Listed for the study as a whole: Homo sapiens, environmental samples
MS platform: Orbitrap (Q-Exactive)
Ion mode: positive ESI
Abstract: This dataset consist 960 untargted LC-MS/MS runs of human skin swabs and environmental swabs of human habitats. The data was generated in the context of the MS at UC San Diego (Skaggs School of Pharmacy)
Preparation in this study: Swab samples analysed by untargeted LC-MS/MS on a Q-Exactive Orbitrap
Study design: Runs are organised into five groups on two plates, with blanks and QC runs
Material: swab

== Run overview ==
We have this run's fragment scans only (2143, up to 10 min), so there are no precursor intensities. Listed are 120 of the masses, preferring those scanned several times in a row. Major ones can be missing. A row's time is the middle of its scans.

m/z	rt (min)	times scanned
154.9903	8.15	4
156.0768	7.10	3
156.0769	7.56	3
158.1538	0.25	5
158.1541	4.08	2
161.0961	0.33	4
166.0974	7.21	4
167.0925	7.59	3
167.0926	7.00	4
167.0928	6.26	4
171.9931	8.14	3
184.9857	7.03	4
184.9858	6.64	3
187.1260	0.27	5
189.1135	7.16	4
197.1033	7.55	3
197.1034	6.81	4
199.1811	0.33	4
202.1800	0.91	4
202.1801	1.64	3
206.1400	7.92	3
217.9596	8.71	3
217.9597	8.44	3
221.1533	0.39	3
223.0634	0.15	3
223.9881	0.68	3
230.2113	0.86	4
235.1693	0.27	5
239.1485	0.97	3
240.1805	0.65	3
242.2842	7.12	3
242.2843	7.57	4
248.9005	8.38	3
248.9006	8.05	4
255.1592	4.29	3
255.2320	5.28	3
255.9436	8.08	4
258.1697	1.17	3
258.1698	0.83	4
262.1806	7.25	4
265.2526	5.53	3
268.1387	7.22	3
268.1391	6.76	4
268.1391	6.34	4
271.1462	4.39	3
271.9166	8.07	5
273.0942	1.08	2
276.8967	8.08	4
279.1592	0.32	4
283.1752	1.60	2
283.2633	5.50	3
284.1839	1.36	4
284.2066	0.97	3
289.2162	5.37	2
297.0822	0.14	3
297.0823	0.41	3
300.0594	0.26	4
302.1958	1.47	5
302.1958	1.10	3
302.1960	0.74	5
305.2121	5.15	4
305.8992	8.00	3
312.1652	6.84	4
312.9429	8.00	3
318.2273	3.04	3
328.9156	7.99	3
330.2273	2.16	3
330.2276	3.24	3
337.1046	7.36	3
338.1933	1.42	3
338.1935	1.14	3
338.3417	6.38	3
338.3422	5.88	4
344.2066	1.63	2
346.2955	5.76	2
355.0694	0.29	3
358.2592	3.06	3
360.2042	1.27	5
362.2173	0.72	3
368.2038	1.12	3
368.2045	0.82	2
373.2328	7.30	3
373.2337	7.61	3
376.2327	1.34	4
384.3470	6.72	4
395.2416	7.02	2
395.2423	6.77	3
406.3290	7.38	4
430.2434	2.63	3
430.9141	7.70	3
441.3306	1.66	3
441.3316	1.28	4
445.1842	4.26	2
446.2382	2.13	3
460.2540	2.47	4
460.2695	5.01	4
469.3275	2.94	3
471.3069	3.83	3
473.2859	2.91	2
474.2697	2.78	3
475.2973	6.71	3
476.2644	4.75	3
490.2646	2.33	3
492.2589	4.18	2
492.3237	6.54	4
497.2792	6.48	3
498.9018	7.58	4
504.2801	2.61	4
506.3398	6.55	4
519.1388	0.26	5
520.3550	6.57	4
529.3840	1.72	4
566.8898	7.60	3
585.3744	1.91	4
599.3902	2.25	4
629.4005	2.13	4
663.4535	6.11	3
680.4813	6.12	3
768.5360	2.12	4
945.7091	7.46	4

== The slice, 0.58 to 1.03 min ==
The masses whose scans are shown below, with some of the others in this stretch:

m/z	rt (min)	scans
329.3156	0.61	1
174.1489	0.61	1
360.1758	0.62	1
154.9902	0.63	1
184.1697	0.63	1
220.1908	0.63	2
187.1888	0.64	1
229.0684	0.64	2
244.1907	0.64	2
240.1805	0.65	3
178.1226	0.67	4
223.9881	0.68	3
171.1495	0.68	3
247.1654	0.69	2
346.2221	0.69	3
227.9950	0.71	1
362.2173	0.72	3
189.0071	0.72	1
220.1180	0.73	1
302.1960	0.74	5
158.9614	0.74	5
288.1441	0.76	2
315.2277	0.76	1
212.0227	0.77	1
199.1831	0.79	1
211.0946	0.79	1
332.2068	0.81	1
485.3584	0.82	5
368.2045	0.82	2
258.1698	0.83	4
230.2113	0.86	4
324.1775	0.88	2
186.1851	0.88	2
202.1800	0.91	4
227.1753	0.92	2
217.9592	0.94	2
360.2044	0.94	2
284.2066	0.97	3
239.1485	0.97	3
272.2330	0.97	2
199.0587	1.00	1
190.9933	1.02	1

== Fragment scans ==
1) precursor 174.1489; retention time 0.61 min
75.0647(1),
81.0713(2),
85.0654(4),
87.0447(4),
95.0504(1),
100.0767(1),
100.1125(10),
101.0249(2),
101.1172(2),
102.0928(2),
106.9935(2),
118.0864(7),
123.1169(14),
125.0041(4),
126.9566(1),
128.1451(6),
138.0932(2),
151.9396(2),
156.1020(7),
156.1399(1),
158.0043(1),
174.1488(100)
Ion C9H20NO2+, likely [M+H]+ of C9H19NO2; structure open.

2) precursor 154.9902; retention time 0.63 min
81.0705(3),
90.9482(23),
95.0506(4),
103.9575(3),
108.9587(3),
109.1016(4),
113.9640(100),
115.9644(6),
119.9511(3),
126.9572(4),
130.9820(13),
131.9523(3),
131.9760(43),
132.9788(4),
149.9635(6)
Reads as inorganic or metal-containing ion.

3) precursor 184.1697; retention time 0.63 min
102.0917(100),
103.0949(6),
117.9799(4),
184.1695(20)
Ion C11H22NO+, likely [M+H]+ of C11H21NO; structure open.
Peak formulas, by exact mass: m/z 102.0917 C5H12NO+ | m/z 184.1695 C11H22NO+ precursor

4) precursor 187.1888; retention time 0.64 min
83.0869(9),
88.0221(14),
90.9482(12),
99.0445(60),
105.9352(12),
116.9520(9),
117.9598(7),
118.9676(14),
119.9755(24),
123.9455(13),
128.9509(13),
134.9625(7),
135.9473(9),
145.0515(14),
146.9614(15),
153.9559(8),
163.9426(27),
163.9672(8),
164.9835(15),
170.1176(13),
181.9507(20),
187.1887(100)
No annotation.

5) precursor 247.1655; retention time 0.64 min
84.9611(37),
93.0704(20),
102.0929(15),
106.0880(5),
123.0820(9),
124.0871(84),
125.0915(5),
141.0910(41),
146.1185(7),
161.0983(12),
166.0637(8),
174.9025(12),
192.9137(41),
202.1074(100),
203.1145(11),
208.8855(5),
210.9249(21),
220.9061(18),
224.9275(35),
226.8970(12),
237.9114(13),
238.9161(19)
Ion formula probably C11H23N2O4+. Another ion of the same compound would help confirm this.

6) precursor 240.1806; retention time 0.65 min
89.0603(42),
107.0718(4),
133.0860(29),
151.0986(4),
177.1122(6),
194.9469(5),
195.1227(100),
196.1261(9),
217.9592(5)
[M+NH4]+ of C10H22O5, probably 3,6,9,12-Tetraoxatetradecan-1-ol, CCOCCOCCOCCOCCO. Likely class: Organooxygen compounds.
Possible structures for C10H22O5 [M+NH4]+ (probability): 73% 3,6,9,12-Tetraoxatetradecan-1-ol, CCOCCOCCOCCOCCO | 27% other
Peak formulas, by exact mass: m/z 89.0603 C4H9O2+ | m/z 177.1122 C8H17O4+ | m/z 195.1227 C8H19O5+

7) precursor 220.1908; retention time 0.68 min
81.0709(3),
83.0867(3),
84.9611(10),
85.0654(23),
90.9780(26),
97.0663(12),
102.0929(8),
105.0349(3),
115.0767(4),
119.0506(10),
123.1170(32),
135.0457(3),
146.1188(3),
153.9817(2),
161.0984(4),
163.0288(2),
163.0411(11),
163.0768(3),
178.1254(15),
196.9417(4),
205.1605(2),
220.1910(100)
Ion formula probably C11H26NO3+. This scan alone may not settle the call.

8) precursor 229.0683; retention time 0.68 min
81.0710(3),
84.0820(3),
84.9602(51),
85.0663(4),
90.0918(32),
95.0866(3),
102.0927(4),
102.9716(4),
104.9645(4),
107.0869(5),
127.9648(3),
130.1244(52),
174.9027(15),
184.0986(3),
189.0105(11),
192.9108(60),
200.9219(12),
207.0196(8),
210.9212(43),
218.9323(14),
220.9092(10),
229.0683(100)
No confident match or formula.

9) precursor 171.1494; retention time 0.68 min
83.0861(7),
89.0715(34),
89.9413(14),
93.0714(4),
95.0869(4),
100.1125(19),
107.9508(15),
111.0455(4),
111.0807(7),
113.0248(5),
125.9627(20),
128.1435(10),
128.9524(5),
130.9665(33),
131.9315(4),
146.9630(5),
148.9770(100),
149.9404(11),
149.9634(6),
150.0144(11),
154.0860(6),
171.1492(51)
Ion formula probably C9H19N2O+. Much of the strong signal is not assigned to this ion.

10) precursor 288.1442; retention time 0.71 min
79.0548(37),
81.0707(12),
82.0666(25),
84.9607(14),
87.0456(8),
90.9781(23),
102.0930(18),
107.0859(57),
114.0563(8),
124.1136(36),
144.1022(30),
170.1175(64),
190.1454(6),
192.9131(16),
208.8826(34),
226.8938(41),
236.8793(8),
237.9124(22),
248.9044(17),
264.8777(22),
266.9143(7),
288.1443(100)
Ion formula C13H22NO6+; adduct and structure open. This scan alone may not settle the call.

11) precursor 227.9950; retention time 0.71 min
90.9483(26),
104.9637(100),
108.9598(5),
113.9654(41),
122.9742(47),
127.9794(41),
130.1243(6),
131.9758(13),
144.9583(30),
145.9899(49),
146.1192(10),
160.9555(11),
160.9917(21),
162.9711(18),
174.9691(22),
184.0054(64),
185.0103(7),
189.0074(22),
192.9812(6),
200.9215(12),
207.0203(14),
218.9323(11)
Reads as inorganic or metal-containing ion.

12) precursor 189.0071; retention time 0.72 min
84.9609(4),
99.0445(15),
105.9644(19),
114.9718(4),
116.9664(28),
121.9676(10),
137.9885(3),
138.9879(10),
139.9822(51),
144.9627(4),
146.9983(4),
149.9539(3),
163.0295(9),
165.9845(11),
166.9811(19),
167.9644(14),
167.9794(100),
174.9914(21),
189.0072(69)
Reads as inorganic or metal-containing ion.

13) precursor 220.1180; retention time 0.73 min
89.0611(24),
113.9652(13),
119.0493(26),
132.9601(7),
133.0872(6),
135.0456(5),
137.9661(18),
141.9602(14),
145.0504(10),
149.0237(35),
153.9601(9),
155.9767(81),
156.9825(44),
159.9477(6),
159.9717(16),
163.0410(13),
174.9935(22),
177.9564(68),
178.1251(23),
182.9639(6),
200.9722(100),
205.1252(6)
Ion formula C9H18NO5+; adduct and structure open. This scan alone may not settle the call. Much of the strong signal is not assigned to this ion.

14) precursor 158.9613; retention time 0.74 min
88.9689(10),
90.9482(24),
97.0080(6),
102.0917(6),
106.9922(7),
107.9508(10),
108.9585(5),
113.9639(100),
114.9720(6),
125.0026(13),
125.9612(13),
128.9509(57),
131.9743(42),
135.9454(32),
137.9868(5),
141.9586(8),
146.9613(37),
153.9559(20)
Reads as salt cluster ion.

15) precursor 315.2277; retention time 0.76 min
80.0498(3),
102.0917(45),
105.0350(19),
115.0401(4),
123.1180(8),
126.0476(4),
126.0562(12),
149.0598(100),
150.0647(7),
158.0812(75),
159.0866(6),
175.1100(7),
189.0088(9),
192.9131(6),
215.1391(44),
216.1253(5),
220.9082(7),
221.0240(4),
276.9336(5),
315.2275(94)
By mass alone: 102.0917 C5H12NO+.

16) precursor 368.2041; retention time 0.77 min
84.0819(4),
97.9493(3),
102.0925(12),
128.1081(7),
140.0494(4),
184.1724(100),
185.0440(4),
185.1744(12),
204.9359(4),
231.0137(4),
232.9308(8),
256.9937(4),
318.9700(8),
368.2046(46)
Ion formula C17H31NNaO6+; adduct and structure open. Another ion of the same compound would help confirm this. Much of the strong signal is not assigned to this ion.

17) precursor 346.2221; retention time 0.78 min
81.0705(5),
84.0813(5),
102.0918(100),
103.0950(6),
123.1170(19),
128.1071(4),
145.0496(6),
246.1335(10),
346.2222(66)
Ion C17H32NO6+, likely [M+H]+ of C17H31NO6; structure open.
Possible structures for C17H31NO6 [M+H]+ (probability): 16% CC1(C)CC(OC(=O)CCC(=O)OCCO)CC(C)(C)N1CCO (in silico) | 5% CC1(C)CC(OCCOC(=O)CCC(=O)O)CC(C)(C)N1CCO (in silico) | 79% other
Peak formulas, by exact mass: m/z 81.0705 C6H9+ | m/z 84.0813 C5H10N+ | m/z 102.0918 C5H12NO+ | m/z 145.0496 C6H9O4+ | m/z 246.1335 C11H20NO5+ | m/z 346.2222 C17H32NO6+ precursor

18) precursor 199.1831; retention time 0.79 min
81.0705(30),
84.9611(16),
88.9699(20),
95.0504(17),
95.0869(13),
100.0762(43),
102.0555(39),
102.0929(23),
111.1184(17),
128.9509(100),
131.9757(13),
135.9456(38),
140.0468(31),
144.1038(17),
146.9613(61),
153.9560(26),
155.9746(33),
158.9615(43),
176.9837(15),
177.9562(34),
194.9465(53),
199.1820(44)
By mass alone: 81.0705 C6H9+.

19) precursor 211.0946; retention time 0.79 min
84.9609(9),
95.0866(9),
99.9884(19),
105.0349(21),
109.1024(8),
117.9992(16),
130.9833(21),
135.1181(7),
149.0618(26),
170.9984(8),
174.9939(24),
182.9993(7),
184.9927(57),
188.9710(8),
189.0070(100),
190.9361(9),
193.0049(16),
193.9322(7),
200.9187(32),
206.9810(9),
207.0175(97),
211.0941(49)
Ion formula probably C9H16NaO4+. This scan alone may not settle the call. Much of the strong signal is not assigned to this ion.

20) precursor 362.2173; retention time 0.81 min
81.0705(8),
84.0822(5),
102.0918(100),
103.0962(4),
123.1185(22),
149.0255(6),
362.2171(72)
By mass alone: 102.0918 C5H12NO+, 81.0705 C6H9+. Ranked ion formulas (unconfirmed): C17H32NO7+, score 0.49.

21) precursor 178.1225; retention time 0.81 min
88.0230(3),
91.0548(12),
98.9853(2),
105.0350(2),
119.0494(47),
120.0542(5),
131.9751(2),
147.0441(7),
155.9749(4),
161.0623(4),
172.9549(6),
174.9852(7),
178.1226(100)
Ion formula C11H16NO+; adduct and structure open.
Peak formulas, by exact mass: m/z 91.0548 C7H7+ | m/z 119.0494 C8H7O+ | m/z 178.1226 C11H16NO+ precursor

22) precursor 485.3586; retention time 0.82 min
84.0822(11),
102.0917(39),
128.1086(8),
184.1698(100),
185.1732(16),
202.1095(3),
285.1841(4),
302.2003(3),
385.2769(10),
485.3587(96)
Ion C26H49N2O6+, likely [M+H]+ of C26H48N2O6; structure open.
Possible structures for C26H48N2O6 [M+H]+ (probability): 49% CC1(C)CC(OC(=O)CCC(=O)OC2CC(C)(C)N(CCO)C(C)(C)C2)CC(C)(C)N1CCO | 5% CCON1C(C)(C)CC(OC(=O)CCC(=O)OC2CC(C)(C)N(OCC)C(C)(C)C2)CC1(C)C | 46% other
Peak formulas, by exact mass: m/z 102.0917 C5H12NO+ | m/z 184.1698 C11H22NO+ | m/z 485.3587 C26H49N2O6+ precursor

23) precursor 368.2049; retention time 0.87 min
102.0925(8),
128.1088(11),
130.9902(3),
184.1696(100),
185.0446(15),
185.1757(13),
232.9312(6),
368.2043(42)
Ion C17H31NNaO6+, likely [M+Na]+ of C17H31NO6; structure open. Another ion of the same compound would help confirm this.
Peak formulas, by exact mass: m/z 102.0925 C5H12NO+ | m/z 184.1696 C11H22NO+ | m/z 185.0446 C8H9O5+ | m/z 368.2043 C17H31NNaO6+ precursor

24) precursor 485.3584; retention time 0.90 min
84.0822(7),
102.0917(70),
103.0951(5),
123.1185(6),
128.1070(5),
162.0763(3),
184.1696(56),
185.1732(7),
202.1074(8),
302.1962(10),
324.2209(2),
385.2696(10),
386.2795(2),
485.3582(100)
Ion C26H49N2O6+, likely [M+H]+ of C26H48N2O6; structure open. Likely class: Piperidines.
Possible structures for C26H48N2O6 [M+H]+ (probability): 49% CC1(C)CC(OC(=O)CCC(=O)OC2CC(C)(C)N(CCO)C(C)(C)C2)CC(C)(C)N1CCO | 5% CCON1C(C)(C)CC(OC(=O)CCC(=O)OC2CC(C)(C)N(OCC)C(C)(C)C2)CC1(C)C | 46% other
Peak formulas, by exact mass: m/z 102.0917 C5H12NO+ | m/z 128.1070 C7H14NO+ | m/z 162.0763 C6H12NO4+ | m/z 184.1696 C11H22NO+ | m/z 202.1074 C9H16NO4+ | m/z 302.1962 C15H28NO5+ | m/z 385.2696 C20H37N2O5+ | m/z 485.3582 C26H49N2O6+ precursor

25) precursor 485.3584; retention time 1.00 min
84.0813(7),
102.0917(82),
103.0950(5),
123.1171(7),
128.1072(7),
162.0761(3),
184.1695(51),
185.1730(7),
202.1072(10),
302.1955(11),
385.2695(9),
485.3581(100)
Ion C26H49N2O6+, likely [M+H]+ of C26H48N2O6; structure open. Likely class: Piperidines.
Possible structures for C26H48N2O6 [M+H]+ (probability): 49% CC1(C)CC(OC(=O)CCC(=O)OC2CC(C)(C)N(CCO)C(C)(C)C2)CC(C)(C)N1CCO | 5% CCON1C(C)(C)CC(OC(=O)CCC(=O)OC2CC(C)(C)N(OCC)C(C)(C)C2)CC1(C)C | 46% other
Peak formulas, by exact mass: m/z 84.0813 C5H10N+ | m/z 102.0917 C5H12NO+ | m/z 128.1072 C7H14NO+ | m/z 184.1695 C11H22NO+ | m/z 202.1072 C9H16NO4+ | m/z 385.2695 C20H37N2O5+ | m/z 485.3581 C26H49N2O6+ precursor

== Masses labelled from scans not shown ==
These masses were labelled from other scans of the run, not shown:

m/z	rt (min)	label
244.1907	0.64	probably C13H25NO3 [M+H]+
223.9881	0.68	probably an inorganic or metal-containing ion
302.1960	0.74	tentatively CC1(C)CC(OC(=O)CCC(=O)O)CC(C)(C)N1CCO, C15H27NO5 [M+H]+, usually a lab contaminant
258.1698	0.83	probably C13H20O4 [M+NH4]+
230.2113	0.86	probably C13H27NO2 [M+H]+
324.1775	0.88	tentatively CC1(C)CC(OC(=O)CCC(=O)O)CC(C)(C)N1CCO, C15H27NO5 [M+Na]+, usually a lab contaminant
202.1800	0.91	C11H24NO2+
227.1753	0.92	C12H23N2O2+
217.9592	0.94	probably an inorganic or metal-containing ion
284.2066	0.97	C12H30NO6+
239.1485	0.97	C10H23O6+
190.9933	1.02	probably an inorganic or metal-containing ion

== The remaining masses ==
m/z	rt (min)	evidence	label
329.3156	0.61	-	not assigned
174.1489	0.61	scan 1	probably C9H19NO2 [M+H]+
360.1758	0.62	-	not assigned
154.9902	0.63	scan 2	probably an inorganic or metal-containing ion
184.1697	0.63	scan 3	probably C11H21NO [M+H]+
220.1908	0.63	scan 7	tentatively C11H26NO3+
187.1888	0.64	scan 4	not assigned
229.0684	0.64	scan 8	not assigned
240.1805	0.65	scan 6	likely 3,6,9,12-Tetraoxatetradecan-1-ol, C10H22O5 [M+NH4]+, usually a lab contaminant
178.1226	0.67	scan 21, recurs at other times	C11H16NO+ (perhaps background, or a peak's tail)
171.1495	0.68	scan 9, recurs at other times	tentatively C9H19N2O+ (the spectrum may be mixed) (perhaps background, or a peak's tail)
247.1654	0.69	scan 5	tentatively C11H23N2O4+
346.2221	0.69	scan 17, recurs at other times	probably C17H31NO6 [M+H]+ (perhaps background, or a peak's tail)
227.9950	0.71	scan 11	probably an inorganic or metal-containing ion
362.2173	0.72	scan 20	not assigned
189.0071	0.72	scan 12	probably an inorganic or metal-containing ion
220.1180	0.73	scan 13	probably C9H18NO5+ (the spectrum may be mixed)
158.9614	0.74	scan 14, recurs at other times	probably a salt cluster ion (perhaps background, or a peak's tail)
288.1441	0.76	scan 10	probably C13H22NO6+
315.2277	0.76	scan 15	not assigned
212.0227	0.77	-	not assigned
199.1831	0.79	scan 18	not assigned
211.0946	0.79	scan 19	tentatively C9H16NaO4+ (the spectrum may be mixed)
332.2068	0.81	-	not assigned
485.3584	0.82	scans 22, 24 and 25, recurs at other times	probably C26H48N2O6 [M+H]+ (perhaps background, or a peak's tail)
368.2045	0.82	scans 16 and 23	probably C17H31NO6 [M+Na]+
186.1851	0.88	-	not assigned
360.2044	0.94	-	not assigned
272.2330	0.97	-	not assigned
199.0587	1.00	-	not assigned